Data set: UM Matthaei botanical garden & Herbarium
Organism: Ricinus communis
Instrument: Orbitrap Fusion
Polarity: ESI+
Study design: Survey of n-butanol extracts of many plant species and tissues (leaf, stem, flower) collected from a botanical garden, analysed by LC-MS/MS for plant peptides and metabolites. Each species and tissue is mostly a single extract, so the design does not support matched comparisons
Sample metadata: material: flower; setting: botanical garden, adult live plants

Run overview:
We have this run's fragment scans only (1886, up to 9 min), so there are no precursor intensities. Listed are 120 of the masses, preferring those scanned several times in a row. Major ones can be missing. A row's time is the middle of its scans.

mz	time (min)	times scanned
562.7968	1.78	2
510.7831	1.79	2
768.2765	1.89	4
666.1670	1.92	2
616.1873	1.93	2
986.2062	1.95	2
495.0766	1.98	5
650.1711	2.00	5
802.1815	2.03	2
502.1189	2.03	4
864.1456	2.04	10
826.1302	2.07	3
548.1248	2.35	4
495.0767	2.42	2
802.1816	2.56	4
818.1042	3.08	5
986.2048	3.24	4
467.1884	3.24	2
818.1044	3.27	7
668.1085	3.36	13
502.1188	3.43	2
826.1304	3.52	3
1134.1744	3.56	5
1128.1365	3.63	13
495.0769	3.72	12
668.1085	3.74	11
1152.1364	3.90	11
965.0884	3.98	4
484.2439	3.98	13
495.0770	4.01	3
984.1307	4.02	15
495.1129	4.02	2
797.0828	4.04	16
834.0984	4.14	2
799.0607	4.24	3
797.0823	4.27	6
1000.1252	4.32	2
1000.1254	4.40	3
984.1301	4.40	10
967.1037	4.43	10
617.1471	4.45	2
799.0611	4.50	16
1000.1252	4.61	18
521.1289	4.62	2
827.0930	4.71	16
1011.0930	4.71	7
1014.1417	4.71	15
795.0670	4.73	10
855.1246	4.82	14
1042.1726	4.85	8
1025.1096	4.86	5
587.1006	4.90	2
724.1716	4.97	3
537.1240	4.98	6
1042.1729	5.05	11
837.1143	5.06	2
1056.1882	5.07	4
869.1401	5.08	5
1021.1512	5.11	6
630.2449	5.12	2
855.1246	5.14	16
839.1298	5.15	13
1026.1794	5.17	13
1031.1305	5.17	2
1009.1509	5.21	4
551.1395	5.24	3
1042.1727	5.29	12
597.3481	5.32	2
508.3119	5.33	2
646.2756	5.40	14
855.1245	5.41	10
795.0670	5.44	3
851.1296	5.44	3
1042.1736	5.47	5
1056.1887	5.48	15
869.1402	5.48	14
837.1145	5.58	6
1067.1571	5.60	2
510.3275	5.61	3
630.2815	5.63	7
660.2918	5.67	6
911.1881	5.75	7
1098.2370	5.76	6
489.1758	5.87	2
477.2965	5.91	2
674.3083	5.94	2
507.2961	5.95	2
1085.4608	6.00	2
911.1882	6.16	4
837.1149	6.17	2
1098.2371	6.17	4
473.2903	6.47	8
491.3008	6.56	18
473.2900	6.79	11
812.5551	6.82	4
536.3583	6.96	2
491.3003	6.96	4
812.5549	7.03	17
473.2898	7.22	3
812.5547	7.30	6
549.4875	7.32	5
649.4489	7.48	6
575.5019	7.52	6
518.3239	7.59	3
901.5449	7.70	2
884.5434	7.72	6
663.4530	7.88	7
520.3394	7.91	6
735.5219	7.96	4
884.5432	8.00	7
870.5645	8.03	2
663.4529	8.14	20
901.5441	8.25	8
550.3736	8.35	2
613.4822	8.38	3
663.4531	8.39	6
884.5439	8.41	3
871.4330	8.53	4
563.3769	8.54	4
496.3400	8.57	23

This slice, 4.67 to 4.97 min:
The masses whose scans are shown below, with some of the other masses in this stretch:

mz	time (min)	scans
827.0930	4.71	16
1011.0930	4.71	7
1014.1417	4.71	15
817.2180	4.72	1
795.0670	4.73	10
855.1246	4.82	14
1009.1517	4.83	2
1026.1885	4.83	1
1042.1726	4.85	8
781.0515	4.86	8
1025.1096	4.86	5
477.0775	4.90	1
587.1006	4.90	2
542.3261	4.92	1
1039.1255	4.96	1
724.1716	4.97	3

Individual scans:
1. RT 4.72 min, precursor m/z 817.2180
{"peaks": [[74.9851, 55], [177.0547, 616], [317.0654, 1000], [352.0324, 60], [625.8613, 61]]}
C38H41O20+; most likely C38H40O20 as [M+H]+. No structure assigned. (p = 0.81).
Assigned peaks:
  317.0654 C16H13O7+
  177.0547 C10H9O3+
Structure candidates for C38H40O20 [M+H]+, most likely first:
  COc1cc(C=CC(=O)OCC2OC(OC3C(Oc4c(-c5ccc(O)c(OC)c5)oc5cc(O)cc(O)c5c4=O)OC(CO)C(O)C3O)C(O)C(O)C2O)ccc1O 27%
  COc1cc(C=CC(=O)OCC2OC(OC3C(Oc4c(-c5ccc(O)c(O)c5C)oc5cc(O)cc(O)c5c4=O)OC(CO)C(O)C3O)C(O)C(O)C2O)ccc1O 9%
  not listed 64%

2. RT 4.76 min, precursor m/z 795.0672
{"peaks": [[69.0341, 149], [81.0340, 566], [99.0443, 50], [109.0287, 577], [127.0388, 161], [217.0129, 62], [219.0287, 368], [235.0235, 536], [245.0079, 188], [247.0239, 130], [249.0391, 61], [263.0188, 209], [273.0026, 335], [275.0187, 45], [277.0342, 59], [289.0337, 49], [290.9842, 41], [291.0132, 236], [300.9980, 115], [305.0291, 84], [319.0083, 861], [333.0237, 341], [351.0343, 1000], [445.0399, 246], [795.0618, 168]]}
Tentative composition C35H23O22+. (p = 0.84). Likely class: Tannins.
Assigned peaks:
  795.0618 C35H23O22+ (precursor)
  445.0399 C20H13O12+
  351.0343 C15H11O10+
  333.0237 C15H9O9+
  305.0291 C14H9O8+
  291.0132 C13H7O8+
  289.0337 C14H9O7+
  277.0342 C13H9O7+
  275.0187 C13H7O7+
  263.0188 C12H7O7+
  249.0391 C12H9O6+
  247.0239 C12H7O6+
  235.0235 C11H7O6+
  219.0287 C11H7O5+
  109.0287 C6H5O2+
  99.0443 C5H7O2+
  81.0340 C5H5O+
  69.0341 C4H5O+

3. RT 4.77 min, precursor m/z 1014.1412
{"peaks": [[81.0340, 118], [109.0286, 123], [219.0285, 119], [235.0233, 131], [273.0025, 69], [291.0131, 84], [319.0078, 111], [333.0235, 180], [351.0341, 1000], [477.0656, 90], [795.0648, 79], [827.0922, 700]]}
Low-mass fragments fit 109.0286 C6H5O2+, 81.0340 C5H5O+. No formula scored well. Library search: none.

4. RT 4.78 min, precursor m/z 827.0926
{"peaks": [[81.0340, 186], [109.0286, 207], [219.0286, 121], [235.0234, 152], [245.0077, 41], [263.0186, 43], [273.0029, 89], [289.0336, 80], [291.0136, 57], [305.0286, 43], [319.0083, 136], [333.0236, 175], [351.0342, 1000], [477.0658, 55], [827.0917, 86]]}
Tentative composition C36H27O23+. (p = 0.68).
Assigned peaks:
  827.0917 C36H27O23+ (precursor)
  477.0658 C21H17O13+
  351.0342 C15H11O10+
  333.0236 C15H9O9+
  305.0286 C14H9O8+
  291.0136 C13H7O8+
  289.0336 C14H9O7+
  263.0186 C12H7O7+
  235.0234 C11H7O6+
  219.0286 C11H7O5+
  109.0286 C6H5O2+
  81.0340 C5H5O+

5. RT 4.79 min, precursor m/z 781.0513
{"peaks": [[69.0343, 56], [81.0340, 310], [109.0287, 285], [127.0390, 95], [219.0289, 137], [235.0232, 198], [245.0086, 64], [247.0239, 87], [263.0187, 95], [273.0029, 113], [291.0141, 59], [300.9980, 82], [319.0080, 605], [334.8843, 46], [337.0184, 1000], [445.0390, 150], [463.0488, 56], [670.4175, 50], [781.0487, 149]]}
Composition C34H21O22+; not identified further. (p = 0.97).
Assigned peaks:
  781.0487 C34H21O22+ (precursor)
  445.0390 C20H13O12+
  337.0184 C14H9O10+
  291.0141 C13H7O8+
  263.0187 C12H7O7+
  247.0239 C12H7O6+
  235.0232 C11H7O6+
  219.0289 C11H7O5+
  109.0287 C6H5O2+
  81.0340 C5H5O+
  69.0343 C4H5O+

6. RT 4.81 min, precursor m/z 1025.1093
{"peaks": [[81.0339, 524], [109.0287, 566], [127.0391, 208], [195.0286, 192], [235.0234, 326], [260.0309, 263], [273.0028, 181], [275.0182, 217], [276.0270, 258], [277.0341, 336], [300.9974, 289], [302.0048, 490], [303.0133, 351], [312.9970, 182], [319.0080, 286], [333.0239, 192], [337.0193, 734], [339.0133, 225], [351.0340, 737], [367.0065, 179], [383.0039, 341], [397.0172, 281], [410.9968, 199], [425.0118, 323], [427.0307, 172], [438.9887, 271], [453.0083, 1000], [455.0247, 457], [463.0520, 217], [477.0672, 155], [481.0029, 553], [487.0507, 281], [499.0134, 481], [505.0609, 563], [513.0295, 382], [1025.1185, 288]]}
Low-mass fragments fit 109.0287 C6H5O2+, 81.0339 C5H5O+. No formula scored well. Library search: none.

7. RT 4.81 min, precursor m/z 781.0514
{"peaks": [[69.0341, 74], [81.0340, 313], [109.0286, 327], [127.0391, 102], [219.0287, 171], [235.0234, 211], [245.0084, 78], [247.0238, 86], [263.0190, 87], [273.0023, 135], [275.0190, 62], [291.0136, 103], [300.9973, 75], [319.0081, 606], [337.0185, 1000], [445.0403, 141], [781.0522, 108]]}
Composition C34H21O22+; not identified further. (p = 0.97). Likely class: Tannins.
Assigned peaks:
  781.0522 C34H21O22+ (precursor)
  445.0403 C20H13O12+
  337.0185 C14H9O10+
  291.0136 C13H7O8+
  275.0190 C13H7O7+
  263.0190 C12H7O7+
  247.0238 C12H7O6+
  235.0234 C11H7O6+
  219.0287 C11H7O5+
  109.0286 C6H5O2+
  81.0340 C5H5O+
  69.0341 C4H5O+

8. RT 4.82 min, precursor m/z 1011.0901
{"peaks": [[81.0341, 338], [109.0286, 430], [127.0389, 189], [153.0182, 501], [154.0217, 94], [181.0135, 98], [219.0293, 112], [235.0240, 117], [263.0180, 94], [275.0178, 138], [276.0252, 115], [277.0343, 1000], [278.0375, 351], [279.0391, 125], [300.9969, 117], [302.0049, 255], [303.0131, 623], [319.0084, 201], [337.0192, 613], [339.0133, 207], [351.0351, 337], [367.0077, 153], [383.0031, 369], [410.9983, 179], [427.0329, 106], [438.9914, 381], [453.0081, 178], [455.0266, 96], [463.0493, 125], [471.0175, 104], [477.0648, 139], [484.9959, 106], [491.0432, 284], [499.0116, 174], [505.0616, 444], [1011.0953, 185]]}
Low-mass fragments fit 109.0286 C6H5O2+, 81.0341 C5H5O+. No formula scored well. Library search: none.

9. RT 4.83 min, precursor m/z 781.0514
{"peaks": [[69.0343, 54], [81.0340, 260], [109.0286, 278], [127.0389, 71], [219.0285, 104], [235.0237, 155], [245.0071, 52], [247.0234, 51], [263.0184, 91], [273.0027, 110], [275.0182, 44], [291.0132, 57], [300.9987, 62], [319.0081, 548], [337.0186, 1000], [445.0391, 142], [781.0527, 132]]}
Composition C34H21O22+; not identified further. (p = 0.97).
Assigned peaks:
  781.0527 C34H21O22+ (precursor)
  445.0391 C20H13O12+
  337.0186 C14H9O10+
  291.0132 C13H7O8+
  275.0182 C13H7O7+
  263.0184 C12H7O7+
  247.0234 C12H7O6+
  235.0237 C11H7O6+
  219.0285 C11H7O5+
  109.0286 C6H5O2+
  81.0340 C5H5O+
  69.0343 C4H5O+

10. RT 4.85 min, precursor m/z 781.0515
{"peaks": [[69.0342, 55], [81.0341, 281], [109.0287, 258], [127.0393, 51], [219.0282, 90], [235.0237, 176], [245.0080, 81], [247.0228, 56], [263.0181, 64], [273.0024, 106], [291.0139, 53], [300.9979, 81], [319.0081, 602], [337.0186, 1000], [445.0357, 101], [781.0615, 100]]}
Composition C34H21O22+; not identified further. (p = 0.97). Likely class: Tannins.
Assigned peaks:
  337.0186 C14H9O10+
  291.0139 C13H7O8+
  263.0181 C12H7O7+
  247.0228 C12H7O6+
  235.0237 C11H7O6+
  219.0282 C11H7O5+
  109.0287 C6H5O2+
  81.0341 C5H5O+
  69.0342 C4H5O+

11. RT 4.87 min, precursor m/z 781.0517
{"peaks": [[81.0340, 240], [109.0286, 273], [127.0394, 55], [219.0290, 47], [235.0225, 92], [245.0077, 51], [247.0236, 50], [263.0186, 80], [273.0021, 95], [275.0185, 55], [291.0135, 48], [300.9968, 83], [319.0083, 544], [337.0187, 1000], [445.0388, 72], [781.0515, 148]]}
Composition C34H21O22+; not identified further. (p = 0.97).
Assigned peaks:
  781.0515 C34H21O22+ (precursor)
  445.0388 C20H13O12+
  337.0187 C14H9O10+
  291.0135 C13H7O8+
  275.0185 C13H7O7+
  263.0186 C12H7O7+
  247.0236 C12H7O6+
  235.0225 C11H7O6+
  219.0290 C11H7O5+
  109.0286 C6H5O2+
  81.0340 C5H5O+

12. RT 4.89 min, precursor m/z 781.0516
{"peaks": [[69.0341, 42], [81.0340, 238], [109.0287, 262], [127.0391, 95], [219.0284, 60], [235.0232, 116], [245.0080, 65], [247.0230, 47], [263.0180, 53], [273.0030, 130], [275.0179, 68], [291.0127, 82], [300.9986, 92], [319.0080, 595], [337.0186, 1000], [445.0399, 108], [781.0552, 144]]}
Composition C34H21O22+; not identified further. (p = 0.97).
Assigned peaks:
  781.0552 C34H21O22+ (precursor)
  445.0399 C20H13O12+
  337.0186 C14H9O10+
  291.0127 C13H7O8+
  275.0179 C13H7O7+
  263.0180 C12H7O7+
  247.0230 C12H7O6+
  235.0232 C11H7O6+
  219.0284 C11H7O5+
  109.0287 C6H5O2+
  81.0340 C5H5O+
  69.0341 C4H5O+

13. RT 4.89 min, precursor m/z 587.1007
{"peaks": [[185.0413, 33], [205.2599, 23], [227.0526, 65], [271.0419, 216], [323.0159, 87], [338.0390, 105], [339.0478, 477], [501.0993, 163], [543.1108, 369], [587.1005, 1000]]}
Level 3: related to the [M+Na]+ ion of Quercetin 3-O-malonylglucoside, O=C(O)CC(=O)OCC1OC(Oc2c(-c3ccc(O)c(O)c3)oc3cc(O)cc(O)c3c2=O)C(O)C(O)C1O, with +CH2 (+14.0157 Da). (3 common, 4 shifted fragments) Likely C25H24O15, observed as [M+Na]+. Treat the relationship as a lead only.
Assigned peaks:
  587.1005 C25H24NaO15+ (precursor)
  543.1108 C24H24NaO13+
  501.0993 C22H22NaO12+
  339.0478 C16H12NaO7+
  338.0390 C16H11NaO7+•
  271.0419 C9H12NaO8+
  227.0526 C8H12NaO6+
  185.0413 C6H10NaO5+

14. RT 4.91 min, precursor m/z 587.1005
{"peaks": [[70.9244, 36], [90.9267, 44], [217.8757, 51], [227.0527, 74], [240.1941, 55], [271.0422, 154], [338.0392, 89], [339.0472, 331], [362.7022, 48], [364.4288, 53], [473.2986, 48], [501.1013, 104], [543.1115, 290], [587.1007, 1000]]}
C25H24NaO15+; most likely C25H24O15 as [M+Na]+. No structure assigned. (p = 0.97). Likely class: Flavonoids.
Assigned peaks:
  587.1007 C25H24NaO15+ (precursor)
  543.1115 C24H24NaO13+
  501.1013 C22H22NaO12+
  339.0472 C16H12NaO7+
  338.0392 C16H11NaO7+•
  271.0422 C9H12NaO8+
  227.0527 C8H12NaO6+
Structure candidates for C25H24O15 [M+Na]+, most likely first:
  Isorhamnetin 3-(6''-malonylglucoside), COc1cc(-c2oc3cc(O)cc(O)c3c(=O)c2OC2OC(COC(=O)CC(=O)O)C(O)C(O)C2O)ccc1O 23%
  COc1cc(O)c2c(=O)c(OC3OC(COC(=O)CC(=O)O)C(O)C(O)C3O)c(-c3ccc(O)c(O)c3)oc2c1 (in silico) 9%
  COc1ccc(-c2oc3cc(O)cc(O)c3c(=O)c2OC2OC(COC(=O)CC(=O)O)C(O)C(O)C2O)cc1O (in silico) 3%
  not listed 65%

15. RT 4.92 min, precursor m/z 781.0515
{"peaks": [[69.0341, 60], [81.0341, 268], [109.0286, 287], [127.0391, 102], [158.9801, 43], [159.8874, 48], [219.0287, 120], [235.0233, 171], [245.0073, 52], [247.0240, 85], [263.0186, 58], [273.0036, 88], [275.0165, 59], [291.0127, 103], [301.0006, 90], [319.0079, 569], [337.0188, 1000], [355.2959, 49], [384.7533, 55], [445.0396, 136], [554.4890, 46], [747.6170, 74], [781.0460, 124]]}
Composition C34H21O22+; not identified further. (p = 0.97).
Assigned peaks:
  781.0460 C34H21O22+ (precursor)
  445.0396 C20H13O12+
  337.0188 C14H9O10+
  291.0127 C13H7O8+
  263.0186 C12H7O7+
  247.0240 C12H7O6+
  235.0233 C11H7O6+
  219.0287 C11H7O5+
  109.0286 C6H5O2+
  81.0341 C5H5O+
  69.0341 C4H5O+

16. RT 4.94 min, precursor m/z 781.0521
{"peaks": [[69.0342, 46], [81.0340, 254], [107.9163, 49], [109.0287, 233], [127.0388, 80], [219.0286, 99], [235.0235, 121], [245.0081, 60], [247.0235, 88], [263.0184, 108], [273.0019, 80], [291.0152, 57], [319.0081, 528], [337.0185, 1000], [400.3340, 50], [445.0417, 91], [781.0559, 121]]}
Composition C34H21O22+; not identified further. (p = 0.97).
Assigned peaks:
  781.0559 C34H21O22+ (precursor)
  445.0417 C20H13O12+
  337.0185 C14H9O10+
  263.0184 C12H7O7+
  247.0235 C12H7O6+
  235.0235 C11H7O6+
  219.0286 C11H7O5+
  109.0287 C6H5O2+
  81.0340 C5H5O+
  69.0342 C4H5O+

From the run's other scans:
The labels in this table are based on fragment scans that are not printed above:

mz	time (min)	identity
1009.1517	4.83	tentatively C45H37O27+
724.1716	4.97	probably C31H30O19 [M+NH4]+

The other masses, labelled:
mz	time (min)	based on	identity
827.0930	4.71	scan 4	tentatively C36H27O23+
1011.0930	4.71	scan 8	unknown
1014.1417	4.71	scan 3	unknown
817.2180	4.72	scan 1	probably C38H40O20 [M+H]+
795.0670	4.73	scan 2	tentatively C35H23O22+
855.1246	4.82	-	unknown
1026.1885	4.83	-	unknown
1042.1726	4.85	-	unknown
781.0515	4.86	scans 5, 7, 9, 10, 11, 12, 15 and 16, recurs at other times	C34H21O22+ (perhaps background, or a peak's tail)
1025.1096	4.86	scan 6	unknown
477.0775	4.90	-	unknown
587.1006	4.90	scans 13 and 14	probably C25H24O15 [M+Na]+
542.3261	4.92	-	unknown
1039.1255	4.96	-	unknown